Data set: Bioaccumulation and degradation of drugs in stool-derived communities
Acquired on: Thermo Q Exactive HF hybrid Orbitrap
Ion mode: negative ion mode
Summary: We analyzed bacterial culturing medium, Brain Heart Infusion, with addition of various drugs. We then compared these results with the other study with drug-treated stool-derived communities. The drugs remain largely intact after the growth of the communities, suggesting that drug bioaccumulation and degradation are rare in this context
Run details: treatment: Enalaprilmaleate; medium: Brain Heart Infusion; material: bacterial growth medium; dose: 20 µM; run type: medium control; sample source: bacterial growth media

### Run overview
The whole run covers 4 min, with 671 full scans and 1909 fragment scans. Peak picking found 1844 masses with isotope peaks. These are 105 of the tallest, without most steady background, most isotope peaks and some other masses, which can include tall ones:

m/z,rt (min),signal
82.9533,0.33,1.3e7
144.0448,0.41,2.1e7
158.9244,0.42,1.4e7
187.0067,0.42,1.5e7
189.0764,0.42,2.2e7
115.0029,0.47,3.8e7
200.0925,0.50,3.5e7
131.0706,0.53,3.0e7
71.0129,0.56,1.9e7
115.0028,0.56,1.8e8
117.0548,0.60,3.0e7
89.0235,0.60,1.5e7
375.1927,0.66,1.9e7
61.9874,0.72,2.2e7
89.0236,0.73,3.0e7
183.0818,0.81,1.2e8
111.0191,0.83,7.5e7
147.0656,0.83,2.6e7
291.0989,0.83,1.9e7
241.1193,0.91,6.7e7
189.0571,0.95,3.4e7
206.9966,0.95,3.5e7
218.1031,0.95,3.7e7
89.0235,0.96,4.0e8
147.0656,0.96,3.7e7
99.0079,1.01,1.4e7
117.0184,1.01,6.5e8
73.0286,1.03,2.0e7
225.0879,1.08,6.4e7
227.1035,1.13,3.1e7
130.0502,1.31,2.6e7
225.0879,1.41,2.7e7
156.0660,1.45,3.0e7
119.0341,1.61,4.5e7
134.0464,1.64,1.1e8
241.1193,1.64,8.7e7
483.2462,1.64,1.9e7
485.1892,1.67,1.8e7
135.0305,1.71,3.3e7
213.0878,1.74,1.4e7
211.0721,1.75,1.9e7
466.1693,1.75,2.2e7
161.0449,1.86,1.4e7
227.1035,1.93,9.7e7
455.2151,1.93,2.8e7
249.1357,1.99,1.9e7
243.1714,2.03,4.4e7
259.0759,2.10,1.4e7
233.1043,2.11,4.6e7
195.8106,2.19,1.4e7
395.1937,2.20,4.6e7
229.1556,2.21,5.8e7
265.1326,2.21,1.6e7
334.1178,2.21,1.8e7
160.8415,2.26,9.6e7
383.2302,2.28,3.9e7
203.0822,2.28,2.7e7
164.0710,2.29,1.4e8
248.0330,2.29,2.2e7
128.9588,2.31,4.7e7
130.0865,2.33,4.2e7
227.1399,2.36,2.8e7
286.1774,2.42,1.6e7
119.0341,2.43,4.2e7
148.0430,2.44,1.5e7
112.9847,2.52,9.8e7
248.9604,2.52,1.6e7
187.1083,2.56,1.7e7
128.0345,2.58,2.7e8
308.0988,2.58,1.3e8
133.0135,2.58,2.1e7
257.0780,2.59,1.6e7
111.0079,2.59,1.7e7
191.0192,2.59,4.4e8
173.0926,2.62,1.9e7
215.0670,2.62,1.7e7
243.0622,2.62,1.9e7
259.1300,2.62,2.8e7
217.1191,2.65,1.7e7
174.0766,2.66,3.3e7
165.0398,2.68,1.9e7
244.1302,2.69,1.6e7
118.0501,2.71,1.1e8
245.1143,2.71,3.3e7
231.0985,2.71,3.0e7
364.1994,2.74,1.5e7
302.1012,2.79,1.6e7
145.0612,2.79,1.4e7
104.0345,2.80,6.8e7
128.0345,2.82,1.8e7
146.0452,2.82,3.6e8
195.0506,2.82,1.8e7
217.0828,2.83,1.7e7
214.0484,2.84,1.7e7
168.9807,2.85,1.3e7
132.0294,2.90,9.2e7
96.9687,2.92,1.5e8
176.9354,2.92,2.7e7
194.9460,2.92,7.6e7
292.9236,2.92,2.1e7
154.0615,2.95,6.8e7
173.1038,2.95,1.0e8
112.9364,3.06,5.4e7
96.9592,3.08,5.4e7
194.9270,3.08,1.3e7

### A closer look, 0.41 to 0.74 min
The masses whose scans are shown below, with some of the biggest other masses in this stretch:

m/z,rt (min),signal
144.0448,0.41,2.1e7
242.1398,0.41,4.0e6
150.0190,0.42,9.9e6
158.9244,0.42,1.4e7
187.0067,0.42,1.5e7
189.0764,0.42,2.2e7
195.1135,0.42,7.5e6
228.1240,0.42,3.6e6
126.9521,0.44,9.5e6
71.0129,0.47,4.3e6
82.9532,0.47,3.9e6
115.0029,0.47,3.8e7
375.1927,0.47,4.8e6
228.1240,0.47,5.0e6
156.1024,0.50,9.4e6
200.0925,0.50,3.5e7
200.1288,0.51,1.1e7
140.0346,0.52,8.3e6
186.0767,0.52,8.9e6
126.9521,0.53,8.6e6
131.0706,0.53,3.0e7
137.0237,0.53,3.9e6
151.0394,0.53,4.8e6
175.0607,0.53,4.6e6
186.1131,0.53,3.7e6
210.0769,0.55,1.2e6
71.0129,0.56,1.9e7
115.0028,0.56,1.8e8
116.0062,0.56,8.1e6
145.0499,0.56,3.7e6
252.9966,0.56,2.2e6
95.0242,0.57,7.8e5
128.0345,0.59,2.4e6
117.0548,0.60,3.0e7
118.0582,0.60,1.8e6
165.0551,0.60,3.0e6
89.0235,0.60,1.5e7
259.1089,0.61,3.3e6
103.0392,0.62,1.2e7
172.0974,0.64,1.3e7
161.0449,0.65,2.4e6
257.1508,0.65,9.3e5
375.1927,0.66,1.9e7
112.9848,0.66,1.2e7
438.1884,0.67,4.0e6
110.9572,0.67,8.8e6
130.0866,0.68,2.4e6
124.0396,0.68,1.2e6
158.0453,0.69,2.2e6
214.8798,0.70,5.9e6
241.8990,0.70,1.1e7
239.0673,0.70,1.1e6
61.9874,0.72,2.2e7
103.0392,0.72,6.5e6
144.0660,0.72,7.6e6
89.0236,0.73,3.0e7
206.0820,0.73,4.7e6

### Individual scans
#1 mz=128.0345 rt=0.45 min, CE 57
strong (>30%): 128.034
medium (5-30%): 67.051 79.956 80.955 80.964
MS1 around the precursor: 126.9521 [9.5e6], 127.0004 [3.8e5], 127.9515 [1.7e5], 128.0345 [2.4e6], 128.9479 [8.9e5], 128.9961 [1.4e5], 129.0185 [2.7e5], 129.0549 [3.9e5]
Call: Best ion formula, uncertain: C5H6NO3-.

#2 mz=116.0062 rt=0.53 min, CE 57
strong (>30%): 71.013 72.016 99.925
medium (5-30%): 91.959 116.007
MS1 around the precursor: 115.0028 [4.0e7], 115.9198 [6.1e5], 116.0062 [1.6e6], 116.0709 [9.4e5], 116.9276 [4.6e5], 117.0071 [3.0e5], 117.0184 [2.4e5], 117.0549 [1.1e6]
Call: Composition C4H3O4-; not identified further. The selected precursor is its M+1 isotope peak. The spectrum may be mixed.

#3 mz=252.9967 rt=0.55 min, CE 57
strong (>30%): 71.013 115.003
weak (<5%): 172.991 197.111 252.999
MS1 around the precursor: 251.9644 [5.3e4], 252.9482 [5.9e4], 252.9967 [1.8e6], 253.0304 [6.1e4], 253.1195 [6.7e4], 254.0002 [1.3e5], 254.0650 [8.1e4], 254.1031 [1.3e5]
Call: Unassigned.

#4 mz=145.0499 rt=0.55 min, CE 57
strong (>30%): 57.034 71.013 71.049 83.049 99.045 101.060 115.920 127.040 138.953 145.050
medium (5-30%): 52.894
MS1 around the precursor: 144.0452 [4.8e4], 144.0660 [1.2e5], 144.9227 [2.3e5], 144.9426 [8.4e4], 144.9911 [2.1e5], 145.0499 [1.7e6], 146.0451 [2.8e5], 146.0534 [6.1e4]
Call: Composition C6H9O4-; not identified further.
Assigned peaks: 57.034 C3H5O- (loss of C3H4O3); 71.013 C3H3O2- (loss of C3H6O2); 71.049 C4H7O- (loss of C2H2O3); 83.049 C5H7O- (loss of CH2O3); 99.045 C5H7O2- (loss of CH2O2); 101.060 C5H9O2- (loss of CO2); 127.040 C6H7O3- (loss of H2O); 145.050 C6H9O4- (precursor)

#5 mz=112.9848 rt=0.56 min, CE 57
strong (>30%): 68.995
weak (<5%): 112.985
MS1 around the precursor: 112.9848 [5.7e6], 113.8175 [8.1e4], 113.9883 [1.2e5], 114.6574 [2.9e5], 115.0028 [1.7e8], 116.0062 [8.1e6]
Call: [M-H]- of C2HF3O2, probably Trifluoroacetic acid, O=C(O)C(F)(F)F. Likely class: Carboxylic acids and derivatives. This scan alone may not settle the call.
Assigned peaks: 68.995 CF3- (loss of CO2); 112.985 C2F3O2- (precursor)
Possible structures for C2HF3O2 [M-H]- (probability): Trifluoroacetic acid, O=C(O)C(F)(F)F: 0.78; none of these: 0.22

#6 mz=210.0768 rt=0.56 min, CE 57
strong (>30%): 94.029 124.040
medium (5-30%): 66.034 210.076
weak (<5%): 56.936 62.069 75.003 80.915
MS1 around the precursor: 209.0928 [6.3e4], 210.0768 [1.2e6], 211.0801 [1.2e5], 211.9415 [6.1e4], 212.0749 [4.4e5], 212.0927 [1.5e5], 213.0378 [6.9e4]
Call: Composition C10H12NO4-; not identified further.
Assigned peaks: 66.034 C4H4N-; 94.029 C5H4NO-; 124.040 C6H6NO2- (loss of C4H6O2); 210.076 C10H12NO4- (precursor)

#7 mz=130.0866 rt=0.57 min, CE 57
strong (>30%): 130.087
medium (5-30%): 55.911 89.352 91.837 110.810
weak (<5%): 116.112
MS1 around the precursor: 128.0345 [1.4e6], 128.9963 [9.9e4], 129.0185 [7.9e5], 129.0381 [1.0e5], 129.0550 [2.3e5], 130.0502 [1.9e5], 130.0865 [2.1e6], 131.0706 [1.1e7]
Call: Best ion formula, uncertain: C6H12NO2-. This scan alone may not settle the call.

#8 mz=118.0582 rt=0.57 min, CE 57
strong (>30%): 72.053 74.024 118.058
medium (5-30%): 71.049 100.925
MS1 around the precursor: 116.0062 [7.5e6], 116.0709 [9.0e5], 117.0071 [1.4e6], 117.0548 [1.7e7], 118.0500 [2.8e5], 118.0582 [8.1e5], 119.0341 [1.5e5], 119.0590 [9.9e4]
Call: Composition C5H9O3-; not identified further. The selected precursor is its M+1 isotope peak.

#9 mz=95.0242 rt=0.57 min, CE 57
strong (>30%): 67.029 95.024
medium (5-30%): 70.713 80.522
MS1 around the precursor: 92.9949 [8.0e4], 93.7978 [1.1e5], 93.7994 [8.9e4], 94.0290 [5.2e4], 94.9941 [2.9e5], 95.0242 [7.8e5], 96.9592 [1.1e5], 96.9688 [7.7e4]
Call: Best ion formula, uncertain: C4H3N2O-. This scan alone may not settle the call.
Assigned peaks: 67.029 C3H3N2- (loss of CO); 95.024 C4H3N2O- (precursor)
Possible structures for C4H4N2O [M-H]- (probability): 1H-pyrimidin-6-one, O=c1ccnc[nH]1: 0.14; none of these: 0.86

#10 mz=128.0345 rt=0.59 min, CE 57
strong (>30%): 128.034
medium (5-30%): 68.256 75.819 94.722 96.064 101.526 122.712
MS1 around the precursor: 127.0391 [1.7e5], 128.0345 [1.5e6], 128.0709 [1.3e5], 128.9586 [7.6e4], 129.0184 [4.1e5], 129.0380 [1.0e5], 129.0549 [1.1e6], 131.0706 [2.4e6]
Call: Best ion formula, uncertain: C5H6NO3-. This scan alone may not settle the call.

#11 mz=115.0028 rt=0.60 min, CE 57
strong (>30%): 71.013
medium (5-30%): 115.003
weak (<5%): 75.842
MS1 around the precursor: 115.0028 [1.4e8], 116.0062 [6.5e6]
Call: Composition C4H3O4-; not identified further.
Assigned peaks: 71.013 C3H3O2- (loss of CO2); 115.003 C4H3O4- (precursor)

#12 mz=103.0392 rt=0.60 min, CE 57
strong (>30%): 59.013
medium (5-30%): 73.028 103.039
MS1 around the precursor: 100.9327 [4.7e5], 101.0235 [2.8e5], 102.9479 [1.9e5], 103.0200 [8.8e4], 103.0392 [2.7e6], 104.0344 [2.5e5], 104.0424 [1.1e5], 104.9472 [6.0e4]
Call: Composition C4H7O3-; not identified further.
Assigned peaks: 59.013 C2H3O2- (loss of C2H4O); 73.028 C3H5O2- (loss of CH2O); 103.039 C4H7O3- (precursor)

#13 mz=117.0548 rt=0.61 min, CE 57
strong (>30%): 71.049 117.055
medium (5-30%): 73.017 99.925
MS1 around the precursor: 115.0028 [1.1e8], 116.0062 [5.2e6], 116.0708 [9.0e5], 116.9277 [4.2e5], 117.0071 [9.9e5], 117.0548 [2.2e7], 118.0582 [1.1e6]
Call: Composition C5H9O3-; not identified further.
Assigned peaks: 71.049 C4H7O- (loss of CH2O2); 117.055 C5H9O3- (precursor)

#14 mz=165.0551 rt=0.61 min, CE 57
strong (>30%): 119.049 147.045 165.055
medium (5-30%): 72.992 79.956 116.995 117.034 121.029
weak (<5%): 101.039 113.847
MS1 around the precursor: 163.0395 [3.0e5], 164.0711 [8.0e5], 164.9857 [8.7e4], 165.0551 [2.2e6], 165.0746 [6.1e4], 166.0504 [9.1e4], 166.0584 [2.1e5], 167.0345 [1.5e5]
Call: Level 2: 3-phenyllactic acid | C9H10O3 | [M-H]- | O=C(O)C(O)Cc1ccccc1 The spectrum does not separate it from Tropic acid (O=C(O)C(CO)c1ccccc1). (Phenylpropanoids and polyketides / Phenylpropanoic acids).
Assigned peaks: 72.992 C2HO3- (loss of C7H8); 101.039 C8H5- (loss of CH2O2 + H2O); 117.034 C8H5O- (loss of CH4O2); 119.049 C8H7O- (loss of CH2O2); 147.045 C9H7O2- (loss of H2O); 165.055 C9H9O3- (precursor)

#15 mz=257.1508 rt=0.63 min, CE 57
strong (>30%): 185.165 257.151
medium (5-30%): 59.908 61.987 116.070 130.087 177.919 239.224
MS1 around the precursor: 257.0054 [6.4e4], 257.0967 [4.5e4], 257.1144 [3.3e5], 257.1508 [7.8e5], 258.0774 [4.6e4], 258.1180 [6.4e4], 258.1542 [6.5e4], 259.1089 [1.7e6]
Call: Composition C12H21N2O4-; not identified further. Likely class: Carboxylic acids and derivatives.
Assigned peaks: 116.070 C5H10NO2-; 130.087 C6H12NO2-; 185.165 C10H21N2O- (loss of C2O3); 257.151 C12H21N2O4- (precursor)

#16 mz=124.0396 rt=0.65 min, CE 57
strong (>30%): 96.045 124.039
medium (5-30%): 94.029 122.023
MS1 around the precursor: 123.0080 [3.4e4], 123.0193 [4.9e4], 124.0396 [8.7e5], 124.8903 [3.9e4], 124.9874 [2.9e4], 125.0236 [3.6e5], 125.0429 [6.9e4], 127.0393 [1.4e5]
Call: C6H6NO2-; most likely C6H7NO2 as [M-H]-. No structure assigned.
Assigned peaks: 94.029 C5H4NO- (loss of CH2O); 96.045 C5H6NO- (loss of CO); 124.039 C6H6NO2- (precursor)
Possible structures for C6H7NO2 [M-H]- (probability): 5-(hydroxymethyl)-1H-pyrrole-2-carbaldehyde, O=Cc1ccc(CO)[nH]1: 0.14; 4-(hydroxymethyl)-1H-pyrrole-2-carbaldehyde, O=Cc1cc(CO)c[nH]1: 0.03; none of these: 0.83

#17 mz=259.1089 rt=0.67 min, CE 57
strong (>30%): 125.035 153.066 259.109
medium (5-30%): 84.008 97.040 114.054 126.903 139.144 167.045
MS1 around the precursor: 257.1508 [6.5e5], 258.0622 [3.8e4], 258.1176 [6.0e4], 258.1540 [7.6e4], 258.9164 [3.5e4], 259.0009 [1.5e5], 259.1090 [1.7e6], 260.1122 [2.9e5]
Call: cyclo(tyrosyl-prolyl), O=C1NC(Cc2ccc(O)cc2)C(=O)N2CCCC12 or a close isomer (C14H16N2O3, [M-H]-). Likely class: Carboxylic acids and derivatives.
Assigned peaks: 84.008 C3H2NO2-; 97.040 C4H5N2O-; 114.054 C5H8NO2-; 125.035 C5H5N2O2-; 153.066 C7H9N2O2-; 167.045 C7H7N2O3- (loss of C7H8); 259.109 C14H15N2O3- (precursor)

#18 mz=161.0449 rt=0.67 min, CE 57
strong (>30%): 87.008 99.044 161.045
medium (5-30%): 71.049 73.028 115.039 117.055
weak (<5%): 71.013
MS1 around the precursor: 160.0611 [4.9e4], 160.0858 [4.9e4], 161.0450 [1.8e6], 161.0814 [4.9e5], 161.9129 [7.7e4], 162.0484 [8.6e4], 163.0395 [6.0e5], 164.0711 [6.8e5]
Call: Composition C6H9O5-; not identified further.
Assigned peaks: 71.049 C4H7O- (loss of C2H2O4); 73.028 C3H5O2- (loss of C3H4O3); 87.008 C3H3O3- (loss of C3H6O2); 99.044 C5H7O2- (loss of CH2O3); 115.039 C5H7O3- (loss of CH2O2); 117.055 C5H9O3- (loss of CO2); 161.045 C6H9O5- (precursor)

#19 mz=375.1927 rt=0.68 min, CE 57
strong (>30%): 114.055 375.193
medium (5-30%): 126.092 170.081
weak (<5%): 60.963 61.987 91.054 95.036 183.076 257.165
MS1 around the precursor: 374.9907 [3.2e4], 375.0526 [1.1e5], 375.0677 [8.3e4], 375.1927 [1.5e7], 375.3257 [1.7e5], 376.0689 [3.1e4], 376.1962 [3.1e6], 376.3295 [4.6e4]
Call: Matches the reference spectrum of Enalapril. Formula C20H28N2O5, ion [M-H]-, structure CCOC(=O)C(CCc1ccccc1)NC(C)C(=O)N1CCCC1C(=O)O. Compound class: Organic acids and derivatives / Carboxylic acids and derivatives.
Assigned peaks: 91.054 C7H7- (*Cc1ccccc1); 114.055 C5H8NO2- (*N1CCCC1C(=O)O); 126.092 C7H12NO-; 170.081 C8H12NO3- (*C(C)C(=O)N1CCCC1C(=O)O); 183.076 C8H11N2O3- (*NC(C)C(=O)N1CCCC1C(=O)O); 257.165 C16H21N2O-; 375.193 C20H27N2O5- (precursor)

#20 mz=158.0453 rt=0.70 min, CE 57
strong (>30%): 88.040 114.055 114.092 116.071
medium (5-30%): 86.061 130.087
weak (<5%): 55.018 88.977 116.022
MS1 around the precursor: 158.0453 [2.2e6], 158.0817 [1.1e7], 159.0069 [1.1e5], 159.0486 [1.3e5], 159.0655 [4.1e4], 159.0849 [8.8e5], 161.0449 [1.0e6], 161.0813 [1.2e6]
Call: C6H8NO4-; most likely C6H9NO4 as [M-H]-. No structure assigned.
Assigned peaks: 55.018 C3H3O-; 86.061 C4H8NO- (loss of C2O3); 88.040 C3H6NO2- (loss of C3H2O2); 114.055 C5H8NO2- (loss of CO2)
Possible structures for C6H9NO4 [M-H]- (probability): 2-(2-oxopropanoylamino)propanoic acid, CC(=O)C(=O)NC(C)C(=O)O: 0.33; none of these: 0.67

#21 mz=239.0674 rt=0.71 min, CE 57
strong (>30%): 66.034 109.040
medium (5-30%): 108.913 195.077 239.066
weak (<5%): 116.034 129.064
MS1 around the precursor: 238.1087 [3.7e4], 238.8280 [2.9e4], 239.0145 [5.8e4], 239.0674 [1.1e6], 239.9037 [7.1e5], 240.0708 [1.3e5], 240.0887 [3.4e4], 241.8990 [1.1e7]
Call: C10H11N2O5-; most likely C10H12N2O5 as [M-H]-. No structure assigned.
Assigned peaks: 66.034 C4H4N-; 109.040 C5H5N2O-; 116.034 C4H6NO3-; 195.077 C9H11N2O3- (loss of CO2); 239.066 C10H11N2O5- (precursor)
Possible structures for C10H12N2O5 [M-H]- (probability): 2-(1H-pyrrole-2-carbonylamino)pentanedioic acid, O=C(O)CCC(NC(=O)c1ccc[nH]1)C(=O)O: 0.18; none of these: 0.82

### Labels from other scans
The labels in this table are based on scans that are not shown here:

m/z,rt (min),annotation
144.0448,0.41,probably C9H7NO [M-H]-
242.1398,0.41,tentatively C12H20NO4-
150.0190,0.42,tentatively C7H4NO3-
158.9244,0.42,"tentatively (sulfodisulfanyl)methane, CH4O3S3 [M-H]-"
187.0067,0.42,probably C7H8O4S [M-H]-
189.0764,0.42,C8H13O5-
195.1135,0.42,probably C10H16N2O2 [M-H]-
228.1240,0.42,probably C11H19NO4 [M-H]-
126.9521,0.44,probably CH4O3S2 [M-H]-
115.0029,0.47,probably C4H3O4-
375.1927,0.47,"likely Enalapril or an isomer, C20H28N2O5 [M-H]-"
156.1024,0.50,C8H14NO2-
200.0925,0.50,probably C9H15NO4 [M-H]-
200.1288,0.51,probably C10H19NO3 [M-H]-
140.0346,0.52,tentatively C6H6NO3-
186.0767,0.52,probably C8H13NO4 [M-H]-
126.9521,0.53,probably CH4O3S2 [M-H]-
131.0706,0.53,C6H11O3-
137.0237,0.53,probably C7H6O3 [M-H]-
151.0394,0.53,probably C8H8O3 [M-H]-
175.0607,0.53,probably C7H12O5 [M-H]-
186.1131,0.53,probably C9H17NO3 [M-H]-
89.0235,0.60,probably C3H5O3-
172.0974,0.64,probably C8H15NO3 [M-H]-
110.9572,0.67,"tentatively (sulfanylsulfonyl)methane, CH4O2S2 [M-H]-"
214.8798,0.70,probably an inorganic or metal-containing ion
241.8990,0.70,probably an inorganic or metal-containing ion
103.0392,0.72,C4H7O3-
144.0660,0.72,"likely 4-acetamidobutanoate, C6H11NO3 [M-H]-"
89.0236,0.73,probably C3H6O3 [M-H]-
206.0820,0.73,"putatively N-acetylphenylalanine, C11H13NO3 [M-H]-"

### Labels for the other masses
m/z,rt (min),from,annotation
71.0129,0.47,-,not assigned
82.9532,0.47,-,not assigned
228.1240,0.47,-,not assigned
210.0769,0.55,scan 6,C10H12NO4-
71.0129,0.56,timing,probably an in-source fragment of the molecule that gives 115.0028 (C4H3O4-)
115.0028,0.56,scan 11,C4H3O4-
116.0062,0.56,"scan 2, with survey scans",probably an isotope peak of 115.0028
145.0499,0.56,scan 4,C6H9O4-
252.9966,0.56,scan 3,not assigned
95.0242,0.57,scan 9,tentatively C4H3N2O-
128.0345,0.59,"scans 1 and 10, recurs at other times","tentatively C5H6NO3- (perhaps background, or a peak's tail)"
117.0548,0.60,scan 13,C5H9O3-
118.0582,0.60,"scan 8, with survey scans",probably an isotope peak of 117.0548
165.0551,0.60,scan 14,"putatively 3-phenyllactic acid or an isomer, C9H10O3 [M-H]-"
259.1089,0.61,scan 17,"cyclo(tyrosyl-prolyl) or an isomer, C14H16N2O3 [M-H]-"
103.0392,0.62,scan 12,C4H7O3-
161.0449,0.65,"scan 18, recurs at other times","C6H9O5- (perhaps background, or a peak's tail)"
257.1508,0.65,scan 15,C12H21N2O4-
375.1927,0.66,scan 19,"putatively Enalapril, C20H28N2O5 [M-H]-"
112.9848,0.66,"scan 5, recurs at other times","likely Trifluoroacetic acid, C2HF3O2 [M-H]-, usually a lab contaminant (perhaps background, or a peak's tail)"
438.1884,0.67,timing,probably [M+NO3]- of the molecule that gives 375.1927 (putatively Enalapril)
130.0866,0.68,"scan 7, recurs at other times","tentatively C6H12NO2- (perhaps background, or a peak's tail)"
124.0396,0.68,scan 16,probably C6H7NO2 [M-H]-
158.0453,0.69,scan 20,probably C6H9NO4 [M-H]-
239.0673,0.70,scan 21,probably C10H12N2O5 [M-H]-
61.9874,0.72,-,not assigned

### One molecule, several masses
- At 0.66 min, 2 masses probably come from one molecule, putatively Enalapril (C20H28N2O5): 375.1927 [M-H]- and 438.1884 [M+NO3]-.